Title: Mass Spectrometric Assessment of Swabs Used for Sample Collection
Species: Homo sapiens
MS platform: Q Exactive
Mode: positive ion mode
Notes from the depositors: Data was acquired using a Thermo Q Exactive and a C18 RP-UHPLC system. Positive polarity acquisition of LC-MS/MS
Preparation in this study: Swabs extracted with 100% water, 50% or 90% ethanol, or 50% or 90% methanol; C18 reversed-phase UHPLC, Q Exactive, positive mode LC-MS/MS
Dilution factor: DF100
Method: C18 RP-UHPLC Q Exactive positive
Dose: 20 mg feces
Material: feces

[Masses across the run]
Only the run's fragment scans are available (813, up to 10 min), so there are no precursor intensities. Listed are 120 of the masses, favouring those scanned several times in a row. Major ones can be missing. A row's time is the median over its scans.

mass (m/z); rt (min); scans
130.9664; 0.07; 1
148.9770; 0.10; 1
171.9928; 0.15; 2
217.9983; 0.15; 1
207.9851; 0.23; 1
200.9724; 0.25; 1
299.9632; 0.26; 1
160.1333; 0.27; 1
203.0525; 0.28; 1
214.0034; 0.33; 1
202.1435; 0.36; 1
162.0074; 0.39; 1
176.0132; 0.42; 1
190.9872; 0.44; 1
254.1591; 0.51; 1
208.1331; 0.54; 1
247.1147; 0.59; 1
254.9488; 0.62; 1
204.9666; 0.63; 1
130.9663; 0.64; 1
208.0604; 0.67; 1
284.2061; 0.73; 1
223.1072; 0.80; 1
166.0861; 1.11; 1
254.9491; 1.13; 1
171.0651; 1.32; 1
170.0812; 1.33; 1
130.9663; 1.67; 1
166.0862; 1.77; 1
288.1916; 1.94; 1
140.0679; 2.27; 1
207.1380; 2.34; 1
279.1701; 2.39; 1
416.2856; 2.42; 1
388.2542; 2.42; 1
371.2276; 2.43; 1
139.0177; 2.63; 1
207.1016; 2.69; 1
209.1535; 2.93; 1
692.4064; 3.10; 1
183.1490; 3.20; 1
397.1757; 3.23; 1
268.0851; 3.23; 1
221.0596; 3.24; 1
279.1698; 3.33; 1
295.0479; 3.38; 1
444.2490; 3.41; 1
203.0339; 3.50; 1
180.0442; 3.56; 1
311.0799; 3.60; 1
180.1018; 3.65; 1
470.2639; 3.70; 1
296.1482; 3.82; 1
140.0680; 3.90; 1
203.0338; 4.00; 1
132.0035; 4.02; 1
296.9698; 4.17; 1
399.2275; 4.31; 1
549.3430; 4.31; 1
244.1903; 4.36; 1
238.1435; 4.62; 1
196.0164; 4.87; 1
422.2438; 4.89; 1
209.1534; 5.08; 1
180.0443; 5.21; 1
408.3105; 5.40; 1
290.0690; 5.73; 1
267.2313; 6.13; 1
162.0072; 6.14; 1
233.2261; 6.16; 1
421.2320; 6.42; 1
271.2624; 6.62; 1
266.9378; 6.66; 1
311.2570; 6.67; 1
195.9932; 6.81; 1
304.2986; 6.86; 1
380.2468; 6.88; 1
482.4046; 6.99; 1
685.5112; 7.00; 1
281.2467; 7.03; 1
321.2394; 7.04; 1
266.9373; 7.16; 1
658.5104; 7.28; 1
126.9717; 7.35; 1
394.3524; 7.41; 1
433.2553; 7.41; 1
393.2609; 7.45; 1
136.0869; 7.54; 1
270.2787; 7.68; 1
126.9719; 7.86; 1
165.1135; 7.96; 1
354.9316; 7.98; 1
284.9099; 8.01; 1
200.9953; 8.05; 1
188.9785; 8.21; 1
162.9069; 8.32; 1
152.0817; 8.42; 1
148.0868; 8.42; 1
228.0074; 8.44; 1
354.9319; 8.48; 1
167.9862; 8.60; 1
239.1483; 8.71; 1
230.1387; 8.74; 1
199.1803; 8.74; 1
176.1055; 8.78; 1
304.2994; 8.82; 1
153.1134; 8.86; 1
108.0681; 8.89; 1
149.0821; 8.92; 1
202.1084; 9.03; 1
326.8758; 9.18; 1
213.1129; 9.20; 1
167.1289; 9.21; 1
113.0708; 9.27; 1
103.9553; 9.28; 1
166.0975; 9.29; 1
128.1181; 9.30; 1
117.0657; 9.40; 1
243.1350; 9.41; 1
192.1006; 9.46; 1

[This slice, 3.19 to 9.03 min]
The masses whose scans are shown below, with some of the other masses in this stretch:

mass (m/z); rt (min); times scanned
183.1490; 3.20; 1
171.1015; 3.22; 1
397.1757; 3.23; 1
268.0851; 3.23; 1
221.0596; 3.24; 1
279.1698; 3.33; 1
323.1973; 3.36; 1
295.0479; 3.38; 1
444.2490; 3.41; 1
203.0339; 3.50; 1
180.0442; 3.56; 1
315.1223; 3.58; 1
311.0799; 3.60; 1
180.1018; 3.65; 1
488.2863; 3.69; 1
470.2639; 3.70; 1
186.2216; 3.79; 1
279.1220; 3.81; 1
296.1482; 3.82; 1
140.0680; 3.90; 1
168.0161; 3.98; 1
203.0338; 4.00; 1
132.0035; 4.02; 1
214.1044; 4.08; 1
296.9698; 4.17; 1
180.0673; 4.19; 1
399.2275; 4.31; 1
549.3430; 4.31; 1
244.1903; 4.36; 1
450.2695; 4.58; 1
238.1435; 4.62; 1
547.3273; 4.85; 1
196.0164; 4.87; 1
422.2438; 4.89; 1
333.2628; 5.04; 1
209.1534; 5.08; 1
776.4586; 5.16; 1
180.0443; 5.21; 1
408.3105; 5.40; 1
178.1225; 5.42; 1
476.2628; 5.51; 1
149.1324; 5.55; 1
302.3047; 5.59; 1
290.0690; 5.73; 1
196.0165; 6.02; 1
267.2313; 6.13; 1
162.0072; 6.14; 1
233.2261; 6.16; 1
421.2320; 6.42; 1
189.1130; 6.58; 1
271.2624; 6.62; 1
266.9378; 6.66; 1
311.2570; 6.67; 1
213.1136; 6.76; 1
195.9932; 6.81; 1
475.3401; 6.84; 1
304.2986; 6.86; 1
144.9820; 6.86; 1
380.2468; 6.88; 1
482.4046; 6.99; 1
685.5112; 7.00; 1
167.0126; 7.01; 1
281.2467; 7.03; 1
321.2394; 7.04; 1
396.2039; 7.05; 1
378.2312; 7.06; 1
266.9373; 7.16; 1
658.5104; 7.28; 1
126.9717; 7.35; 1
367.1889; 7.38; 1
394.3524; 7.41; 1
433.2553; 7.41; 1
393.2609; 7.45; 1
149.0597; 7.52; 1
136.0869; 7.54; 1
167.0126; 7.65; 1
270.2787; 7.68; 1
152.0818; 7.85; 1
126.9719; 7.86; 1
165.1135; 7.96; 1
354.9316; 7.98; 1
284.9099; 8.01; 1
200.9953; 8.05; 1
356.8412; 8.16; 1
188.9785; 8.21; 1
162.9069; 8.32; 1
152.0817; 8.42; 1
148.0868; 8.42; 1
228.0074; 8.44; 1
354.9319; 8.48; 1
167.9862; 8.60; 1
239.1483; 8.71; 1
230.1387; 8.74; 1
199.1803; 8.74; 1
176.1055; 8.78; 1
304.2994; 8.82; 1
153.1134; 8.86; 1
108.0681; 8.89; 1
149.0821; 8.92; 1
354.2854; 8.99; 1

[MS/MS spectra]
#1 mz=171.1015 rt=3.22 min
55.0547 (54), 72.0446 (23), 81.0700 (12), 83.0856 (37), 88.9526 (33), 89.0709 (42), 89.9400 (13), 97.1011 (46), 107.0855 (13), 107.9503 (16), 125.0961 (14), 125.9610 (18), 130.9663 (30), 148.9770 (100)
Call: The ion is C9H15O3+. Another ion of the same compound would help confirm this. Some main peaks are unassigned, so the spectrum may be mixed.

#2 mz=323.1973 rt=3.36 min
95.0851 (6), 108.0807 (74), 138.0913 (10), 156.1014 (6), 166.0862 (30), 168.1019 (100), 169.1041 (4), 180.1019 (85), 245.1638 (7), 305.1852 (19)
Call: Ion formula probably C17H27N2O4+. Estimated probability 0.64.
Peak formulas, by exact mass:
- 95.0851: C7H11+
- 108.0807: C7H10N+
- 138.0913: C8H12NO+ (C9H15NO3 lost)
- 156.1014: C8H14NO2+ (C9H13NO2 lost)
- 166.0862: C9H12NO2+ (C8H15NO2 lost)
- 168.1019: C9H14NO2+ (C8H13NO2 lost)
- 180.1019: C10H14NO2+ (C7H13NO2 lost)
- 245.1638: C15H21N2O+ (C2H6O3 lost)
- 305.1852: C17H25N2O3+ (H2O lost)

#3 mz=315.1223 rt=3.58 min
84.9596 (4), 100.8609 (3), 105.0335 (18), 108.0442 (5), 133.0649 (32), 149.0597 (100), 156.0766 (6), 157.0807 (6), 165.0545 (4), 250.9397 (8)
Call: Likely Diethylene glycol dibenzoate, O=C(OCCOCCOC(=O)c1ccccc1)c1ccccc1 or a close isomer (C18H18O5, [M+H]+). Estimated probability 0.86.
Candidates for C18H18O5 [M+H]+, with the chance of each:
- 0.42 Diethylene glycol dibenzoate, O=C(OCCOCCOC(=O)c1ccccc1)c1ccccc1
- 0.58 other
Peak formulas, by exact mass:
- 105.0335: C7H5O+
- 133.0649: C9H9O+ (C9H10O4 lost)
- 149.0597: C9H9O2+ (C9H10O3 lost)

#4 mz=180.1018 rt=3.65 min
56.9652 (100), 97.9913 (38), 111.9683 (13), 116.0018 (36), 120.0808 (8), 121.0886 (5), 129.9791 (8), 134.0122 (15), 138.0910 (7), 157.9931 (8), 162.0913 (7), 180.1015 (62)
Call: The ion is C10H14NO2+. This scan alone may not settle the call. Some main peaks are unassigned, so the spectrum may be mixed.

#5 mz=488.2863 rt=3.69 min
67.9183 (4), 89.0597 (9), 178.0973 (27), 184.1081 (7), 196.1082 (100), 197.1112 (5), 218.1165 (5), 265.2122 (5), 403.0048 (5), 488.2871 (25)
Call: Low-mass fragments fit 89.0597 C4H9O2+.

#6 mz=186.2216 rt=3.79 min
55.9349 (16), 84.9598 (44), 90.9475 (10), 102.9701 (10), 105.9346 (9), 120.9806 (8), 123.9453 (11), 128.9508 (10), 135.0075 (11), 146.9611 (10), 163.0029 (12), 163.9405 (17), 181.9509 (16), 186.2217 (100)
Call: Ion formula probably C12H28N+. The call may need more than this one scan. Some main peaks are unassigned, so the spectrum may be mixed.

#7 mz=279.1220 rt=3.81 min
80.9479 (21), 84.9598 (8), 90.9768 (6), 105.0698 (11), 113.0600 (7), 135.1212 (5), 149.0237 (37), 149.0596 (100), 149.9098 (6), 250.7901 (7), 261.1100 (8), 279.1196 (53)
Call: Ranked ion formulas (unconfirmed): C15H19O5+, score 0.89. The first would be C15H18O5 as [M+H]+. If C15H19O5+: fragments: 149.0596 C9H9O2+, 149.0237 C8H5O3+, 113.0600 C6H9O2+, 105.0698 C8H9+.

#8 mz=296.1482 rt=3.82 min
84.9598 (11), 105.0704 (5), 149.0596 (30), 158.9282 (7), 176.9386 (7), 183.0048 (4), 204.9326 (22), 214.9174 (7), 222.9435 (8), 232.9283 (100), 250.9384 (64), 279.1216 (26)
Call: The ion is C15H22NO5+. This scan alone may not settle the call. Some main peaks are unassigned, so the spectrum may be mixed.

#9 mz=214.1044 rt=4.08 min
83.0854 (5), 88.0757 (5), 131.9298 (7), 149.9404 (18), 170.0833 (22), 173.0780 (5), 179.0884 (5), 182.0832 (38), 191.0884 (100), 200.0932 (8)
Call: Low-mass fragments fit 88.0757 C4H10NO+, 83.0854 C6H11+.

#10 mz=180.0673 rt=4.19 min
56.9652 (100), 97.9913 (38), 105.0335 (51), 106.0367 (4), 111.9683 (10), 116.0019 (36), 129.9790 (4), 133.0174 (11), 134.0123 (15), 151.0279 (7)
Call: Reads as calcium adduct ion (CaC6H15NONa+). Estimated probability 0.58.

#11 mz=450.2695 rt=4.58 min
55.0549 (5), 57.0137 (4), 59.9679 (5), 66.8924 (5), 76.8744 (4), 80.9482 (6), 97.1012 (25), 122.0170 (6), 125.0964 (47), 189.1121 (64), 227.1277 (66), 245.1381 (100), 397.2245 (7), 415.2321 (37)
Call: Ion formula probably C21H40NO9+.
Peak formulas, by exact mass:
- 55.0549: C4H7+
- 97.1012: C7H13+
- 125.0964: C8H13O+
- 189.1121: C9H17O4+
- 227.1277: C12H19O4+
- 245.1381: C12H21O5+
- 415.2321: C21H35O8+ (H2O + NH3 lost)

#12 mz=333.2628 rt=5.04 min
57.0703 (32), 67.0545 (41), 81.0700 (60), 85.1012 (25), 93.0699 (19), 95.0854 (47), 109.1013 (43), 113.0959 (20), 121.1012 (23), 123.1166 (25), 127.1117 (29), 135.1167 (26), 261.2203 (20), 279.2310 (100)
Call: C18H37O5+; most likely C18H36O5 as [M+H]+. No structure assigned. Estimated probability 0.97.
Candidates for C18H36O5 [M+H]+, with the chance of each:
- 0.09 9,11,12-trihydroxyoctadecanoic acid, CCCCCCC(O)C(O)CC(O)CCCCCCCC(=O)O
- 0.06 10,11,12-trihydroxyoctadecanoic acid, CCCCCCC(O)C(O)C(O)CCCCCCCCC(=O)O
- 0.05 9,10,12-trihydroxyoctadecanoic acid, CCCCCCC(O)CC(O)C(O)CCCCCCCC(=O)O
- 0.80 other
Peak formulas, by exact mass:
- 57.0703: C4H9+
- 67.0545: C5H7+
- 81.0700: C6H9+
- 85.1012: C6H13+
- 93.0699: C7H9+
- 95.0854: C7H11+
- 109.1013: C8H13+
- 113.0959: C7H13O+
- 121.1012: C9H13+
- 123.1166: C9H15+
- 127.1117: C8H15O+
- 135.1167: C10H15+
- 261.2203: C18H29O+
- 279.2310: C18H31O2+ (3 H2O lost)

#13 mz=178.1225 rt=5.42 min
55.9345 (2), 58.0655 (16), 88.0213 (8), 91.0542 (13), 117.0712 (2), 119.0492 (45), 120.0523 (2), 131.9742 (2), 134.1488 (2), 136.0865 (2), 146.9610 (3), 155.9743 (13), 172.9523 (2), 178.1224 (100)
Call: The ion is C11H16NO+. This scan alone may not settle the call. Estimated probability 0.98.
Candidates for C11H16NO [M]+, with the chance of each:
- 0.20 trimethyl(phenacyl)azanium, C[N+](C)(C)CC(=O)c1ccccc1
- 0.16 (3-formylphenyl)methyl-trimethylazanium, C[N+](C)(C)Cc1cccc(C=O)c1
- 0.15 (2-formylphenyl)methyl-trimethylazanium, C[N+](C)(C)Cc1ccccc1C=O
- 0.03 (4-formylphenyl)methyl-trimethylazanium, C[N+](C)(C)Cc1ccc(C=O)cc1
- 0.46 other
Peak formulas, by exact mass:
- 58.0655: C3H8N+ (C8H8O lost)
- 91.0542: C7H7+ (C4H9NO lost)
- 119.0492: C8H7O+ (C3H9N lost)
- 178.1224: C11H16NO+ precursor

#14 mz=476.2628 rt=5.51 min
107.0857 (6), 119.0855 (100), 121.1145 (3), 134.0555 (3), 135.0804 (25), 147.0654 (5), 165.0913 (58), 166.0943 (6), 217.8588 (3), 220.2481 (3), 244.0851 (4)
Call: Low-mass fragments fit 135.0804 C9H11O+, 119.0855 C9H11+, 107.0857 C8H11+.

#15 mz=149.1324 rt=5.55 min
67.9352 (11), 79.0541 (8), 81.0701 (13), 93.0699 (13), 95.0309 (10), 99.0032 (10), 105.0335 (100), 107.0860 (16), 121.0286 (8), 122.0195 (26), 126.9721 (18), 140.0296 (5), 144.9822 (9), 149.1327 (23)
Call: Ion formula probably C11H17+.

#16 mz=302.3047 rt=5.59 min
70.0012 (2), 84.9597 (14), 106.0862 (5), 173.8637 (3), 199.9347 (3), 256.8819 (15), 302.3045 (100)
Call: Ion formula probably C18H40NO2+.

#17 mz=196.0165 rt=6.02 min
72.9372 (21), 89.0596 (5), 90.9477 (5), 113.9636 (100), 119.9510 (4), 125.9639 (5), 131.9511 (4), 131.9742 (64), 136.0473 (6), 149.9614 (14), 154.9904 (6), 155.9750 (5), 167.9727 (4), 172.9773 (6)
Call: Reads as inorganic or metal-containing ion. Estimated probability 0.80.

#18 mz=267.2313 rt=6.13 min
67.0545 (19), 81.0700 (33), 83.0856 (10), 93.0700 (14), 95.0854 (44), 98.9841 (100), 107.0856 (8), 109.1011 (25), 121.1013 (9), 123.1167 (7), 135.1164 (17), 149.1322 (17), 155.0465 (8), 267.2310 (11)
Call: C17H31O2+; most likely C17H30O2 as [M+H]+. No structure assigned. Estimated probability 0.78.
Peak formulas, by exact mass:
- 67.0545: C5H7+
- 81.0700: C6H9+ (C11H22O2 lost)
- 83.0856: C6H11+ (C11H20O2 lost)
- 93.0700: C7H9+ (C10H22O2 lost)
- 95.0854: C7H11+ (C10H20O2 lost)
- 107.0856: C8H11+ (C9H20O2 lost)
- 109.1011: C8H13+ (C9H18O2 lost)
- 121.1013: C9H13+ (C8H18O2 lost)
- 123.1167: C9H15+ (C8H16O2 lost)
- 135.1164: C10H15+ (C7H16O2 lost)
- 149.1322: C11H17+ (C6H14O2 lost)
- 267.2310: C17H31O2+ precursor

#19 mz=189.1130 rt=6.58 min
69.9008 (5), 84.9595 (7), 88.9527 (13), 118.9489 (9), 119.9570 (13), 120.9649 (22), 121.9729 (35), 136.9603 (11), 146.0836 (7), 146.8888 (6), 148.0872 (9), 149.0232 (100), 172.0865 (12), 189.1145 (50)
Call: Ion formula probably C10H13N4+. Some main peaks are unassigned, so the spectrum may be mixed.

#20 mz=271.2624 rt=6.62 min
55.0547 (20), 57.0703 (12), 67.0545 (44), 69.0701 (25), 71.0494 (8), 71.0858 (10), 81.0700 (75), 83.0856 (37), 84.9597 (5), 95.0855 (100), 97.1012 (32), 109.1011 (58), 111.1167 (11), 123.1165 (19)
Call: C17H35O2+; most likely C17H34O2 as [M+H]+. No structure assigned. Estimated probability 0.82.
Peak formulas, by exact mass:
- 55.0547: C4H7+
- 57.0703: C4H9+
- 67.0545: C5H7+
- 69.0701: C5H9+
- 71.0494: C4H7O+
- 71.0858: C5H11+
- 81.0700: C6H9+
- 83.0856: C6H11+ (C11H24O2 lost)
- 95.0855: C7H11+
- 97.1012: C7H13+ (C10H22O2 lost)
- 109.1011: C8H13+
- 111.1167: C8H15+ (C9H20O2 lost)
- 123.1165: C9H15+

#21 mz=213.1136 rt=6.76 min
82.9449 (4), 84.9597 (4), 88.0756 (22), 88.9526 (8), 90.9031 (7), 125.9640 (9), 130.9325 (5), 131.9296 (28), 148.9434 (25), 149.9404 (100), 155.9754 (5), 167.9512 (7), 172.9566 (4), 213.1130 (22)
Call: Reads as inorganic or metal-containing ion. Estimated probability 0.80.

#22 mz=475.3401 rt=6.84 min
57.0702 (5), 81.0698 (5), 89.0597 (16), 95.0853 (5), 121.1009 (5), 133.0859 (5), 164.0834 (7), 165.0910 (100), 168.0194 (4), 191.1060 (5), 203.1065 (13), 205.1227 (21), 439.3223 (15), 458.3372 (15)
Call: Ranked ion formulas (unconfirmed): C29H47O5+, score 0.39. Low-mass fragments fit 121.1009 C9H13+, 89.0597 C4H9O2+. Commonly read as 89.0597 (polyethylene glycol unit), though other structures fit.

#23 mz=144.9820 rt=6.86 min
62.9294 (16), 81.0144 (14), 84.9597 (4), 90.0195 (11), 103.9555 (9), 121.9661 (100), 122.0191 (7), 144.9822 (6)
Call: Reads as inorganic or metal-containing ion. This scan alone may not settle the call. Estimated probability 0.78.

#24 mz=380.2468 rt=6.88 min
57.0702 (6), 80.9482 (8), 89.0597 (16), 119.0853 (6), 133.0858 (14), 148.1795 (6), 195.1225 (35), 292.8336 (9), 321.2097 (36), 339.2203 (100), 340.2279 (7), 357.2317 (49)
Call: Low-mass fragments fit 133.0858 C6H13O3+, 119.0853 C9H11+, 89.0597 C4H9O2+, 57.0702 C4H9+. Commonly read as 89.0597 (polyethylene glycol unit), though other structures fit.

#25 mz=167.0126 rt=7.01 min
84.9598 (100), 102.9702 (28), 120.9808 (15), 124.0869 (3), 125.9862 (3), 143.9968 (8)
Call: Reads as inorganic or metal-containing ion. Estimated probability 0.80.

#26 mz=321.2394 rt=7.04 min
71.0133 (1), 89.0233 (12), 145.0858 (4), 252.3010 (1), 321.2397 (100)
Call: Ion formula probably C18H34NaO3+. Another ion of the same compound would help confirm this. Estimated probability 0.84.
Peak formulas, by exact mass:
- 71.0133: C3H3O2+
- 89.0233: C3H5O3+
- 145.0858: C7H13O3+ (C11H21Na lost)
- 321.2397: C18H34NaO3+ precursor

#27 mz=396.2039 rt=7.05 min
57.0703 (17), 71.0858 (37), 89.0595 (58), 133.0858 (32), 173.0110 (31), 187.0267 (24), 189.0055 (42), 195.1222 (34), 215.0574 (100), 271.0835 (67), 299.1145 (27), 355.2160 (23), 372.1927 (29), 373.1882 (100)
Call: Low-mass fragments fit 133.0858 C6H13O3+, 89.0595 C4H9O2+, 71.0858 C5H11+, 57.0703 C4H9+. Commonly read as 133.0858 (polyethylene glycol unit), 89.0595 (polyethylene glycol unit), though other structures fit.

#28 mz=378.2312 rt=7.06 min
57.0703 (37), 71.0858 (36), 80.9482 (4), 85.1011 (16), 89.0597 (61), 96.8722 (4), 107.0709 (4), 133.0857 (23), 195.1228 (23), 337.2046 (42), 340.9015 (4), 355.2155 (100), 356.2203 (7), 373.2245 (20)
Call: Low-mass fragments fit 133.0857 C6H13O3+, 89.0597 C4H9O2+, 85.1011 C6H13+, 71.0858 C5H11+, 57.0703 C4H9+. Commonly read as 133.0857 (polyethylene glycol unit), 89.0597 (polyethylene glycol unit), though other structures fit.

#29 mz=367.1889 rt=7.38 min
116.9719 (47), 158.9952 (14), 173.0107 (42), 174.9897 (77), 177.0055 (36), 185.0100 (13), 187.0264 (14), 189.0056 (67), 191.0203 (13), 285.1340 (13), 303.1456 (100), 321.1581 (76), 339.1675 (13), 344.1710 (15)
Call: Ion formula probably C16H32O7P+. This scan alone may not settle the call. Some main peaks are unassigned, so the spectrum may be mixed.

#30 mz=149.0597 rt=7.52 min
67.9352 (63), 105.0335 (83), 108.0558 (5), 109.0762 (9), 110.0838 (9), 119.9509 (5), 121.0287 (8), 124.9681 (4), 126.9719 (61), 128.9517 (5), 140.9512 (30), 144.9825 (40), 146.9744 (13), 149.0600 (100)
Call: The ion is C9H9O2+. Possibly formed in the source.

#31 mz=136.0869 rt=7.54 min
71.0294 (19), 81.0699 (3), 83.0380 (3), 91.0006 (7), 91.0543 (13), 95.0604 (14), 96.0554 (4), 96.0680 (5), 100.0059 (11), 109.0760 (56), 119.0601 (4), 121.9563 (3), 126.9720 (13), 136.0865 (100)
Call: The ion is C7H10N3+. This scan alone may not settle the call. Estimated probability 0.98.
Peak formulas, by exact mass:
- 81.0699: C6H9+ (CHN3 lost)
- 95.0604: C5H7N2+ (C2H3N lost)
- 96.0554: C4H6N3+ (C3H4 lost)
- 109.0760: C6H9N2+ (HCN lost)
- 119.0601: C7H7N2+ (NH3 lost)
- 136.0865: C7H10N3+ precursor

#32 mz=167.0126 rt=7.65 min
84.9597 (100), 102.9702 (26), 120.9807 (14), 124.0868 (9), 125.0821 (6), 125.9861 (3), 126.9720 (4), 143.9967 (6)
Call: Reads as inorganic or metal-containing ion. Estimated probability 0.80.

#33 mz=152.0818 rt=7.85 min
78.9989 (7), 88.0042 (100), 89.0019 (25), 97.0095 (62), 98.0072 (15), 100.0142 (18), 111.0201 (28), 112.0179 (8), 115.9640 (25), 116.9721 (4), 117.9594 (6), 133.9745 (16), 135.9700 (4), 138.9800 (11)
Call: Ion formula probably C7H10N3O+. The call may need more than this one scan. Some main peaks are unassigned, so the spectrum may be mixed.

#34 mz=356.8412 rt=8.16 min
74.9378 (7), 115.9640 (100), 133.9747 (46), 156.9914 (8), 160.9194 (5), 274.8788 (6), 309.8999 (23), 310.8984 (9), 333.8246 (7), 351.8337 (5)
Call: Reads as inorganic or metal-containing ion. Estimated probability 0.80.

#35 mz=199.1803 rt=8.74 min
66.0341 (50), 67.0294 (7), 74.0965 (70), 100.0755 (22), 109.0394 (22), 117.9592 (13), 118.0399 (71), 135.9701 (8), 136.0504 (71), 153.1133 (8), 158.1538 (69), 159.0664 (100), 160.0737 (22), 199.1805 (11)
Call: The ion is C11H23N2O+. This scan alone may not settle the call. Some main peaks are unassigned, so the spectrum may be mixed.

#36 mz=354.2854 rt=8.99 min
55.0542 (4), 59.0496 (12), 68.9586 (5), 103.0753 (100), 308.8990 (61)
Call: C17H40NO6+; most likely C17H36O6 as [M+NH4]+. No structure assigned. This scan alone may not settle the call. Estimated probability 0.71.
Peak formulas, by exact mass:
- 55.0542: C4H7+
- 59.0496: C3H7O+
- 103.0753: C5H11O2+

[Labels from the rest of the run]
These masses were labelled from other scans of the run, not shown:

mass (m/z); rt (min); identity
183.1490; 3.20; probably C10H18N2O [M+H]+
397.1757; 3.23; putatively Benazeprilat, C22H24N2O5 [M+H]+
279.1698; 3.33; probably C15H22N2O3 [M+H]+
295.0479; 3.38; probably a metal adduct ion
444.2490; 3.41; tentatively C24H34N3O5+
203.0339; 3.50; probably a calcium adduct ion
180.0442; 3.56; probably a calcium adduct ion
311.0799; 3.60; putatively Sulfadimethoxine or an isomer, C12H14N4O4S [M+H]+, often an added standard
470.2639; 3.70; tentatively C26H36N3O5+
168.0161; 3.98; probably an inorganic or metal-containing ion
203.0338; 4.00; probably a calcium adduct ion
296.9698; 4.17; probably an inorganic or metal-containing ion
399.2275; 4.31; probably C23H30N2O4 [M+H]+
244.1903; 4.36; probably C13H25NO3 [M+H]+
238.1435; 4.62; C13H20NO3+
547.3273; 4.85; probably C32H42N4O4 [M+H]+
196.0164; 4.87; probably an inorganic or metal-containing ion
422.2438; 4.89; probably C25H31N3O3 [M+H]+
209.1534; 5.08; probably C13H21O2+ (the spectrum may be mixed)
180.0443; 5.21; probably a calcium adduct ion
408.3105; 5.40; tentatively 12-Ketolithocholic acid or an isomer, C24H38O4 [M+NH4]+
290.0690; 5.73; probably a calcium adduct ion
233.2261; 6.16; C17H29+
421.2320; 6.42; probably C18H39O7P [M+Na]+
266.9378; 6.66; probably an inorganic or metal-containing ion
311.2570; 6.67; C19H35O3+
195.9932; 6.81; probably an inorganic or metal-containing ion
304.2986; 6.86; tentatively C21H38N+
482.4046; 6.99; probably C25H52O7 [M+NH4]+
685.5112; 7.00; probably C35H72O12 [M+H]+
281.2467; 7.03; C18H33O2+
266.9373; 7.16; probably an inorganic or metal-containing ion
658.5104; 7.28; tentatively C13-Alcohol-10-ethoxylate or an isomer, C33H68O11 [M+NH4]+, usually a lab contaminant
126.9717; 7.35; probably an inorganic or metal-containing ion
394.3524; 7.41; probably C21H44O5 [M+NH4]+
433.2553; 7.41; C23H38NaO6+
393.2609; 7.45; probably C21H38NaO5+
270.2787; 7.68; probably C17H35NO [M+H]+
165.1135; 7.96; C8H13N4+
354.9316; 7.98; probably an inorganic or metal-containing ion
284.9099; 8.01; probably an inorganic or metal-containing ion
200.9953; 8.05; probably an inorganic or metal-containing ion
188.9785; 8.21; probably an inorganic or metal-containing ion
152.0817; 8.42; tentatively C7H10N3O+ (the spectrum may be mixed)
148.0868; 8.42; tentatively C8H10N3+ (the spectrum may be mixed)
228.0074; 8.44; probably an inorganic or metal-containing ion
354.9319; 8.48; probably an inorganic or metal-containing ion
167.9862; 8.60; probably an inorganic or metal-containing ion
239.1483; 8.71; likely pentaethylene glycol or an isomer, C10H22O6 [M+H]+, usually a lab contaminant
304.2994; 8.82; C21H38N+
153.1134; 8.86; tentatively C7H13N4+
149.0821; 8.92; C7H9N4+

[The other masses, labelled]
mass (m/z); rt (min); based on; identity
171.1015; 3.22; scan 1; probably C9H15O3+ (the spectrum may be mixed)
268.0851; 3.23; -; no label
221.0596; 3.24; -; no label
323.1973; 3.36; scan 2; tentatively C17H27N2O4+
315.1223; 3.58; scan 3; likely Diethylene glycol dibenzoate or an isomer, C18H18O5 [M+H]+, usually a lab contaminant
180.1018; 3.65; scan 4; probably C10H14NO2+ (the spectrum may be mixed)
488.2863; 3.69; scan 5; no label
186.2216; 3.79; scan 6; tentatively C12H28N+ (the spectrum may be mixed)
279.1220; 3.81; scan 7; no label
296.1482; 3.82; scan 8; probably C15H22NO5+ (the spectrum may be mixed)
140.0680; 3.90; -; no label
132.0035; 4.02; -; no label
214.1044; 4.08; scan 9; no label
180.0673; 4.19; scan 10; probably a calcium adduct ion
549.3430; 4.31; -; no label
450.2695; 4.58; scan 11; tentatively C21H40NO9+
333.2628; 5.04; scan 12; probably C18H36O5 [M+H]+
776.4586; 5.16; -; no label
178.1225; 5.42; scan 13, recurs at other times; probably C11H16NO+ (perhaps background, or a peak's tail)
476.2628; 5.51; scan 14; no label
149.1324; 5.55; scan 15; tentatively C11H17+
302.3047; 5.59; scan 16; tentatively C18H40NO2+
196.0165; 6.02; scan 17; probably an inorganic or metal-containing ion
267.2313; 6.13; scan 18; probably C17H30O2 [M+H]+
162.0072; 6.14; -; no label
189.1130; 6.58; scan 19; tentatively C10H13N4+ (the spectrum may be mixed)
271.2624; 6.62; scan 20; probably C17H34O2 [M+H]+
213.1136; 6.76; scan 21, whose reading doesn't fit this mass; no label
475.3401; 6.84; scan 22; no label
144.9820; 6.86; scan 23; probably an inorganic or metal-containing ion
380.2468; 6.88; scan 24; no label
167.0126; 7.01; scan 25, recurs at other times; probably an inorganic or metal-containing ion (perhaps background, or a peak's tail)
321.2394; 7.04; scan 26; tentatively C18H34NaO3+
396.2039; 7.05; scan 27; no label
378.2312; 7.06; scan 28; no label
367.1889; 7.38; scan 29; tentatively C16H32O7P+ (the spectrum may be mixed)
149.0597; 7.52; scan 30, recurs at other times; probably C9H9O2+ (perhaps background, or a peak's tail)
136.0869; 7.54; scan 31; probably C7H10N3+
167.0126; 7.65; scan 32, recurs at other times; probably an inorganic or metal-containing ion (perhaps background, or a peak's tail)
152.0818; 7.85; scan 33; tentatively C7H10N3O+ (the spectrum may be mixed)
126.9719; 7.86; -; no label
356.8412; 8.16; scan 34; probably an inorganic or metal-containing ion
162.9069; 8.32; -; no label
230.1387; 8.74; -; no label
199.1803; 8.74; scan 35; probably C11H23N2O+ (the spectrum may be mixed)
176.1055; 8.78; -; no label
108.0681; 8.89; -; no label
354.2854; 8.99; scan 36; probably C17H36O6 [M+NH4]+